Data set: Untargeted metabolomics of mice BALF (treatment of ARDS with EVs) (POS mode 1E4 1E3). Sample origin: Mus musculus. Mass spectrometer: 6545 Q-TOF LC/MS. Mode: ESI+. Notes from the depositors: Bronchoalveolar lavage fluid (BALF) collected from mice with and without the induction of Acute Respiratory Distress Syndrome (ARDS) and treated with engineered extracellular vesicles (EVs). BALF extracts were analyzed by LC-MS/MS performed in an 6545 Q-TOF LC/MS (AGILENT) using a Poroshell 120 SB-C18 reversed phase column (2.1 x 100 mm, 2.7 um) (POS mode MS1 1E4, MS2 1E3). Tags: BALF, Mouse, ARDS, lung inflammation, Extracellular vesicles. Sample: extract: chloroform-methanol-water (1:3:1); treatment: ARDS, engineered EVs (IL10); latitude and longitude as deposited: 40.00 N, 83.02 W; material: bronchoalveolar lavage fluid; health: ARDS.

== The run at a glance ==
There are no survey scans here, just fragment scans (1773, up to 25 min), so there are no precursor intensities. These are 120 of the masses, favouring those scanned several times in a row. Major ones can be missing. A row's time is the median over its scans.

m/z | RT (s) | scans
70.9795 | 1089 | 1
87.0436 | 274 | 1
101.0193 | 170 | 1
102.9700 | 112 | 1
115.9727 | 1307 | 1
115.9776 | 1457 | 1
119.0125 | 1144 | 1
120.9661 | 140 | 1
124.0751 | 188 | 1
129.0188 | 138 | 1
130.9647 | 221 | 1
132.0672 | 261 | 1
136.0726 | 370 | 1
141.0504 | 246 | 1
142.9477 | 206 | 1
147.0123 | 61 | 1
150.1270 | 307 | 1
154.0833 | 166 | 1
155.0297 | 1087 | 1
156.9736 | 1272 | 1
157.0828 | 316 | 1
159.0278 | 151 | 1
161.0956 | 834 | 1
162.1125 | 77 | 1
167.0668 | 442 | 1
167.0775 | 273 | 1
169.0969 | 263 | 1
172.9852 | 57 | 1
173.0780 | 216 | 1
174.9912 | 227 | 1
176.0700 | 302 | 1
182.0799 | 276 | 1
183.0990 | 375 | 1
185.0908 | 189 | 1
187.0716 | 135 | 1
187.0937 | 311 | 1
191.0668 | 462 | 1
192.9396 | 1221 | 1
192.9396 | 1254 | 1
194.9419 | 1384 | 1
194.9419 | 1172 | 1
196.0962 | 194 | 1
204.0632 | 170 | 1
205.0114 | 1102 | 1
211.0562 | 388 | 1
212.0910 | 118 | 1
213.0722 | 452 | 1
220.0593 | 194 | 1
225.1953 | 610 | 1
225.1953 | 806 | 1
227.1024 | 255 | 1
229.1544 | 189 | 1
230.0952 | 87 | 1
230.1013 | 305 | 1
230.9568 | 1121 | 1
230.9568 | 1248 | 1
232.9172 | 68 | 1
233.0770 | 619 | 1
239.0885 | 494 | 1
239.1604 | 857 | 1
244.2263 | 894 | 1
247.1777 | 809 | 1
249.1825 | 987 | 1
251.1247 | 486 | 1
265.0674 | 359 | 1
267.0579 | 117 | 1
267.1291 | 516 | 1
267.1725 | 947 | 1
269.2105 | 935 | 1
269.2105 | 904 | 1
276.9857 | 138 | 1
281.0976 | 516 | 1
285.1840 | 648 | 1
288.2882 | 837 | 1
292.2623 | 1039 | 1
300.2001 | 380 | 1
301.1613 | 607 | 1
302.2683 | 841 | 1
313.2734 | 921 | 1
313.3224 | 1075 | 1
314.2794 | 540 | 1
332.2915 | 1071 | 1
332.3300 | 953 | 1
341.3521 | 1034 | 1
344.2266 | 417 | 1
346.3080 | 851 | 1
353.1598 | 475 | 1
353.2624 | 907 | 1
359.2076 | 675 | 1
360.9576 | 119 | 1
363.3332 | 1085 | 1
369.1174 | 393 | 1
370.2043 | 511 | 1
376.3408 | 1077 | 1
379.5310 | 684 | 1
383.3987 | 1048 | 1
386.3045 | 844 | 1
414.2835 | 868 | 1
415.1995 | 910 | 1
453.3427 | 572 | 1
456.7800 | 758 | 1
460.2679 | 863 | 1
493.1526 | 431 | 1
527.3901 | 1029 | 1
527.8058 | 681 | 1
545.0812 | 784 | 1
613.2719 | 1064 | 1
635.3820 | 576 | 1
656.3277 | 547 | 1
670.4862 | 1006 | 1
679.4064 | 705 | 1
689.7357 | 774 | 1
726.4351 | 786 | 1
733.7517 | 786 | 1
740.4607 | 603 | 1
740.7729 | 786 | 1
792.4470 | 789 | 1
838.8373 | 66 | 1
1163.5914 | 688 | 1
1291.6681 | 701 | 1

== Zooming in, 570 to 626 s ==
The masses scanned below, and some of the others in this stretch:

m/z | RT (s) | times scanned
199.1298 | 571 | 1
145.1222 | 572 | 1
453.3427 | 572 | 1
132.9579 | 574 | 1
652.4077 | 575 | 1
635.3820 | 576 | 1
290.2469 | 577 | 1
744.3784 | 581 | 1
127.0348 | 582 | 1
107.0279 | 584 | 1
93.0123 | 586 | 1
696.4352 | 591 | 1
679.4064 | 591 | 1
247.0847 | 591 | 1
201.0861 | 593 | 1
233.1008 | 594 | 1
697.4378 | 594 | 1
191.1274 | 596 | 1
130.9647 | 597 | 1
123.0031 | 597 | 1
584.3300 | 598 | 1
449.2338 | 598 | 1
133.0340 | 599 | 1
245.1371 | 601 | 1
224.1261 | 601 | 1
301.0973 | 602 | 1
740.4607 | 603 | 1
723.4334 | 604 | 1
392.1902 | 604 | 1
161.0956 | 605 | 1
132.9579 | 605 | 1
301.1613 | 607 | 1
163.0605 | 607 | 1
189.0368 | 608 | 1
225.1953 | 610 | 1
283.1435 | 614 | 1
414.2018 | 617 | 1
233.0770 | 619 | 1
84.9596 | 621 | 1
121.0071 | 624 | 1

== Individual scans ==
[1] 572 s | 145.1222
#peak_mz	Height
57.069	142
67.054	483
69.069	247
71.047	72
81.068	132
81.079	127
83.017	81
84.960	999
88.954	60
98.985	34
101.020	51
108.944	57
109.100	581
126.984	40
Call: Neutral losses: 2 H2O to 109.100. Tentative composition C8H17O2+. Another ion of the same compound would help confirm this.

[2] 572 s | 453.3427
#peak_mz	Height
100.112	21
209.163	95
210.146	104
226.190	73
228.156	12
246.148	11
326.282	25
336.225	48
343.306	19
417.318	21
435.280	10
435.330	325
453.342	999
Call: Neutral losses: H2O to 435.330. Fragments: 435.330 C24H43N4O3+, 343.306 C18H39N4O2+, 336.225 C18H30N3O3+, 226.190 C12H24N3O+, 209.163 C12H21N2O+, 100.112 C6H14N+. [M+H]+ of C24H44N4O4; best candidate, uncertain: O=C1CCCCC(=O)NCCCCCCNC(=O)CCCCC(=O)NCCCCCCN1. Class: Lactams.
Chance of each structure for C24H44N4O4 [M+H]+: O=C1CCCCC(=O)NCCCCCCNC(=O)CCCCC(=O)NCCCCCCN1 63%; O=C1CCCCCNC(=O)CCCCCNC(=O)CCCCCNC(=O)CCCCCN1 8%; none of these 29%

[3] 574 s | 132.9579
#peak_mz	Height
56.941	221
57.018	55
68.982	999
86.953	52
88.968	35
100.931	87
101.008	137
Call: Likely inorganic or metal-containing ion.

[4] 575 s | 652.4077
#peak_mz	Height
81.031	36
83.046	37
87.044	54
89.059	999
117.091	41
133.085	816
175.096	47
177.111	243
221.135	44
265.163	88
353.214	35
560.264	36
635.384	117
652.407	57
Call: Neutral losses: NH3 to 635.384. Fragments: 635.384 C28H59O15+, 265.163 C12H25O6+, 177.111 C8H17O4+, 133.085 C6H13O3+, 89.059 C4H9O2+, 87.044 C4H7O2+. Likely HO-PEG14-OH, OCCOCCOCCOCCOCCOCCOCCOCCOCCOCCOCCOCCOCCOCCO (C28H58O15, [M+NH4]+). Class: Organooxygen compounds.
Chance of each structure for C28H58O15 [M+NH4]+: HO-PEG14-OH, OCCOCCOCCOCCOCCOCCOCCOCCOCCOCCOCCOCCOCCOCCO 82%; none of these 18%

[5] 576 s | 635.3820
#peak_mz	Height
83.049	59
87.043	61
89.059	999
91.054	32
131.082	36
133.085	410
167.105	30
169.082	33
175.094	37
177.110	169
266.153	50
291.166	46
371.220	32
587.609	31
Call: Comes out with scan 4, and the two masses fit one molecule, C28H58O15, as [M+NH4]+ there and [M+H]+ here. Assigned product ions: 133.085 C6H13O3+, 89.059 C4H9O2+. Likely HO-PEG14-OH, OCCOCCOCCOCCOCCOCCOCCOCCOCCOCCOCCOCCOCCOCCO (C28H58O15, [M+H]+). Class: Organooxygen compounds.
Chance of each structure for C28H58O15 [M+H]+: HO-PEG14-OH, OCCOCCOCCOCCOCCOCCOCCOCCOCCOCCOCCOCCOCCOCCO 79%; none of these 21%

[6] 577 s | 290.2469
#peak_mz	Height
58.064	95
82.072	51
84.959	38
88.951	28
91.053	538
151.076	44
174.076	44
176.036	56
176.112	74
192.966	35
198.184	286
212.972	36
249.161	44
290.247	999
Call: Tentative formulas, best first: C19H32NO+, score 0.56. Top candidate: [M+H]+ of C19H31NO. Assuming C19H32NO+: peaks explained: 198.184 C12H24NO+, 91.053 C7H7+, 58.064 C3H8N+. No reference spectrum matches.

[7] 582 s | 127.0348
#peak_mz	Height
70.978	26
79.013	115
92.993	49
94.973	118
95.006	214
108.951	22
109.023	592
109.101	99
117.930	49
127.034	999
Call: Neutral losses: H2O to 109.023. No confident formula. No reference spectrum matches.

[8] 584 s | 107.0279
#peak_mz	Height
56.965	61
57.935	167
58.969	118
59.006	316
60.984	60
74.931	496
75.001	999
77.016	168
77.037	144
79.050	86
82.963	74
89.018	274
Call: Neutral losses: H2O to 89.018, CH4O to 75.001. No confident formula. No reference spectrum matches.

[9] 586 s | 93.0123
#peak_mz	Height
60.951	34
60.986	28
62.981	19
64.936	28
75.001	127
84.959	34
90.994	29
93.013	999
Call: Neutral losses: H2O to 75.001, CH4O to 60.986. No confident formula. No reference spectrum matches.

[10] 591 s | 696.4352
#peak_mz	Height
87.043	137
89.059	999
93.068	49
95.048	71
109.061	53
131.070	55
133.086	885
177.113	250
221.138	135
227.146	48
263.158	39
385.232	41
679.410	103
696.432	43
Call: Neutral losses: NH3 to 679.410. Fragments: 177.113 C8H17O4+, 133.086 C6H13O3+, 89.059 C4H9O2+. Likely HO-PEG15-OH, OCCOCCOCCOCCOCCOCCOCCOCCOCCOCCOCCOCCOCCOCCOCCO (C30H62O16, [M+NH4]+). Class: Organooxygen compounds.
Chance of each structure for C30H62O16 [M+NH4]+: HO-PEG15-OH, OCCOCCOCCOCCOCCOCCOCCOCCOCCOCCOCCOCCOCCOCCOCCO 85%; none of these 15%

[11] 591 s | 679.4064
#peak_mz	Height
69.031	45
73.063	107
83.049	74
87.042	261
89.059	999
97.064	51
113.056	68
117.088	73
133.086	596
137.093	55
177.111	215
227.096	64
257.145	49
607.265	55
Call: Appears at about the same time as scan 10, and the two masses fit one molecule, C30H62O16, as [M+NH4]+ there and [M+H]+ here. Fragments: 133.086 C6H13O3+, 89.059 C4H9O2+. Likely HO-PEG15-OH, OCCOCCOCCOCCOCCOCCOCCOCCOCCOCCOCCOCCOCCOCCOCCO (C30H62O16, [M+H]+). Class: Organooxygen compounds.
Chance of each structure for C30H62O16 [M+H]+: HO-PEG15-OH, OCCOCCOCCOCCOCCOCCOCCOCCOCCOCCOCCOCCOCCOCCOCCO 81%; none of these 19%

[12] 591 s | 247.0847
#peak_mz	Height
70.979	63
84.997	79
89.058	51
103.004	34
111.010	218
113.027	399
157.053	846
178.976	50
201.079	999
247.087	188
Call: Reads as calcium adduct ion (CaC9H19O5+).

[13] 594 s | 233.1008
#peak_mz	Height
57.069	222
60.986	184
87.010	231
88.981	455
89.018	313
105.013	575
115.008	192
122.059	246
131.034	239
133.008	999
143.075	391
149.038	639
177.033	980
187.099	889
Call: Neutral losses: C6H8O6 to 57.069. No confident formula. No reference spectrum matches.

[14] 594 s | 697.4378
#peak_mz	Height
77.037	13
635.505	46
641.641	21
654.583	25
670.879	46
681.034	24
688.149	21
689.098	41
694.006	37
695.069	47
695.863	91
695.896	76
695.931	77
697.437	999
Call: Tentative composition C30H66NO16+. The selected precursor is its M+1 isotope peak.

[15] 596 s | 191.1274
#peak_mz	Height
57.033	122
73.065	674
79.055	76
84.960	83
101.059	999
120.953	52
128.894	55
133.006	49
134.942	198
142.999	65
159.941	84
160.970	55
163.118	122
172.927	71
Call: Assigned ions: 101.059 C5H9O2+, 79.055 C6H7+, 73.065 C4H9O+, 57.033 C3H5O+. Likely formula C9H18O4 ([M+H]+, ion C9H19O4+).
Chance of each structure for C9H18O4 [M+H]+: 1-(1-methoxypropan-2-yloxy)propan-2-yl acetate, COCC(C)OCC(C)OC(C)=O 43%; 2-[2-(2-ethoxyethoxy)ethoxymethyl]oxirane, CCOCCOCCOCC1CO1 18%; none of these 39%

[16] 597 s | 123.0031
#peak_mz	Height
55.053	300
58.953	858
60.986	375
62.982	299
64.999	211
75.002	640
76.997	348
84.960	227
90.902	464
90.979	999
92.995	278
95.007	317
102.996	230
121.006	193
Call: Likely inorganic or metal-containing ion. A better scan would help confirm this.

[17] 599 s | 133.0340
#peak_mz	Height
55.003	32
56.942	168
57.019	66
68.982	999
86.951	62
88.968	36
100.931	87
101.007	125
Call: Reads as magnesium adduct ion (MgC3H9O4+).

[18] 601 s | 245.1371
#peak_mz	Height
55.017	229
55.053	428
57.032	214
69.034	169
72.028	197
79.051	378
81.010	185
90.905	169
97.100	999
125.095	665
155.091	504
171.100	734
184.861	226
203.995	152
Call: Assigned ions: 171.100 C9H15O3+, 125.095 C8H13O+, 97.100 C7H13+, 57.032 C3H5O+, 55.053 C4H7+, 55.017 C3H3O+. Composition C12H21O5+; not identified further.

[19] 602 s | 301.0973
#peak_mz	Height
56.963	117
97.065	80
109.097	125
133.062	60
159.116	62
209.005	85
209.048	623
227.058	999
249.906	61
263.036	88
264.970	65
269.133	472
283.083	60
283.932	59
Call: [M+H]+ of C16H13FN2O3; best candidate, uncertain: Irloxacin, CCn1cc(C(=O)O)c(=O)c2cc(F)c(-n3cccc3)cc21.
Chance of each structure for C16H13FN2O3 [M+H]+: Irloxacin, CCn1cc(C(=O)O)c(=O)c2cc(F)c(-n3cccc3)cc21 58%; none of these 42%

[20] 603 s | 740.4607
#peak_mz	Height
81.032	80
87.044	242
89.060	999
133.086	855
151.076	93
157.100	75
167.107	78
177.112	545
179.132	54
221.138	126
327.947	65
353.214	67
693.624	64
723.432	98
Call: Fragments: 177.112 C8H17O4+, 133.086 C6H13O3+, 89.060 C4H9O2+, 87.044 C4H7O2+. [M+NH4]+ of C32H66O17; best candidate, uncertain: HO-PEG16-OH, OCCOCCOCCOCCOCCOCCOCCOCCOCCOCCOCCOCCOCCOCCOCCOCCO. Class: Organooxygen compounds.
Chance of each structure for C32H66O17 [M+NH4]+: HO-PEG16-OH, OCCOCCOCCOCCOCCOCCOCCOCCOCCOCCOCCOCCOCCOCCOCCOCCO 65%; none of these 35%

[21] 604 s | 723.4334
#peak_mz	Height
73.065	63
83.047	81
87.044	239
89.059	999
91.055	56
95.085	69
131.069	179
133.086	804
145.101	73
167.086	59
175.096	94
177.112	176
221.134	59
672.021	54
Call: Comes out with scan 20, and together they fit one molecule, C32H66O17, as [M+NH4]+ there and [M+H]+ here. The ion is then C32H67O17+.

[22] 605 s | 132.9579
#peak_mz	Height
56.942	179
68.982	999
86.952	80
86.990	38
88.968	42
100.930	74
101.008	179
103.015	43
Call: Likely inorganic or metal-containing ion.

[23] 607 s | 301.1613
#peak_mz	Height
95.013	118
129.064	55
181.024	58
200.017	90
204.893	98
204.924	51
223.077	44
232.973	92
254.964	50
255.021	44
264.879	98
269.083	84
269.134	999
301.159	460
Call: Neutral losses: CH4O to 269.134. No confident formula. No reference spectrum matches.

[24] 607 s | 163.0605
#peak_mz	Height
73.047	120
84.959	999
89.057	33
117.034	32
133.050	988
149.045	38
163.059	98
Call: Neutral losses: CH2O to 133.050. Tentative composition C6H11O5+. Some main peaks are unassigned, so the spectrum may be mixed.

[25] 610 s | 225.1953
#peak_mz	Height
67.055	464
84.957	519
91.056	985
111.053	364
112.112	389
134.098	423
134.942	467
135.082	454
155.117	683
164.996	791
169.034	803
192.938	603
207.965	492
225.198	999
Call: Peaks explained: 155.117 C8H15N2O+, 67.055 C5H7+. Tentative composition C13H25N2O+. Some main peaks are unassigned, so the spectrum may be mixed.

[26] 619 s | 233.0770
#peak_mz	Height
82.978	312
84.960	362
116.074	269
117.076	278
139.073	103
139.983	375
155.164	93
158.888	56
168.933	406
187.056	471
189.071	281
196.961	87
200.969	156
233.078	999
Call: Composition C11H14NaO4+; not identified further. Another ion of the same compound would help confirm this. Some main peaks are unassigned, so the spectrum may be mixed.

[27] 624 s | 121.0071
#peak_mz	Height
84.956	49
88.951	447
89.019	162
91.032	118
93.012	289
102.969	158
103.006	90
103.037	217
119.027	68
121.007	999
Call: Likely inorganic or metal-containing ion.

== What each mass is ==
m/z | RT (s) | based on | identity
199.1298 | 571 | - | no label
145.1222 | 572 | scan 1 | tentatively C8H17O2+
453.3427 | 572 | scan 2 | tentatively O=C1CCCCC(=O)NCCCCCCNC(=O)CCCCC(=O)NCCCCCCN1, C24H44N4O4 [M+H]+, usually a lab contaminant
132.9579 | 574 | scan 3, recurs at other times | probably an inorganic or metal-containing ion (perhaps background, or a peak's tail)
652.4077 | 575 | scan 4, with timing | probably [M+NH4]+ of the molecule that gives 635.3820 (likely HO-PEG14-OH), usually a lab contaminant
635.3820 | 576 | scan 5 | likely HO-PEG14-OH, C28H58O15 [M+H]+, usually a lab contaminant
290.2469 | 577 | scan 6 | no label
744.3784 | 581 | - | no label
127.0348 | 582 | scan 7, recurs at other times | no label (perhaps background, or a peak's tail)
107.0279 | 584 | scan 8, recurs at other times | no label (perhaps background, or a peak's tail)
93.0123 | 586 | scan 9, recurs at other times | no label (perhaps background, or a peak's tail)
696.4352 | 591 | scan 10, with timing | probably [M+NH4]+ of the molecule that gives 679.4064 (likely HO-PEG15-OH), usually a lab contaminant
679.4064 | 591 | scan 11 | likely HO-PEG15-OH, C30H62O16 [M+H]+, usually a lab contaminant
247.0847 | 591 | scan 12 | probably a calcium adduct ion
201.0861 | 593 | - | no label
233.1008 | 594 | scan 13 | no label
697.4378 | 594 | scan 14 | perhaps an isotope peak of C30H66NO16+
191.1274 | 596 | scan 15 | probably C9H18O4 [M+H]+
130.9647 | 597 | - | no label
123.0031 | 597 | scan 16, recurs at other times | probably an inorganic or metal-containing ion (perhaps background, or a peak's tail)
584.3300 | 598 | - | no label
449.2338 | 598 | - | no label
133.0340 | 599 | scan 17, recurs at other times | probably a magnesium adduct ion (perhaps background, or a peak's tail)
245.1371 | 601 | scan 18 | C12H21O5+
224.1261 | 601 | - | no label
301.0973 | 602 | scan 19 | tentatively Irloxacin, C16H13FN2O3 [M+H]+
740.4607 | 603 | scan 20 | tentatively HO-PEG16-OH, C32H66O17 [M+NH4]+, usually a lab contaminant
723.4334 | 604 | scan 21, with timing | probably [M+H]+ of the molecule that gives 740.4607 (tentatively HO-PEG16-OH), usually a lab contaminant
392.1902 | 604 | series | probably a PEG-type polymer or detergent, one of a series with steps of C2H4O
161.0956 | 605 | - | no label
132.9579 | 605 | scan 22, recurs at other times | probably an inorganic or metal-containing ion (perhaps background, or a peak's tail)
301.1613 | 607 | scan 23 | no label
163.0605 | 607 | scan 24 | tentatively C6H11O5+ (the spectrum may be mixed)
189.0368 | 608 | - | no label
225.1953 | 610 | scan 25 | tentatively C13H25N2O+ (the spectrum may be mixed)
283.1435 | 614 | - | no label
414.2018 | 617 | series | probably a PEG-type polymer or detergent, one of a series with steps of C2H4O
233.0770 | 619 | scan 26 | probably C11H14NaO4+ (the spectrum may be mixed)
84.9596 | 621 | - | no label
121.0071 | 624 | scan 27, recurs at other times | probably an inorganic or metal-containing ion (perhaps background, or a peak's tail)

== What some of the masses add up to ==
- At 576 s, 2 masses probably come from one molecule, likely HO-PEG14-OH (C28H58O15), usually a lab contaminant: 635.3820 [M+H]+ and 652.4077 [M+NH4]+.
- At 591 s, 2 masses probably come from one molecule, likely HO-PEG15-OH (C30H62O16), usually a lab contaminant: 679.4064 [M+H]+ and 696.4352 [M+NH4]+.
- At 603 s, 2 masses probably come from one molecule, tentatively HO-PEG16-OH (C32H66O17), usually a lab contaminant: 740.4607 [M+NH4]+ and 723.4334 [M+H]+.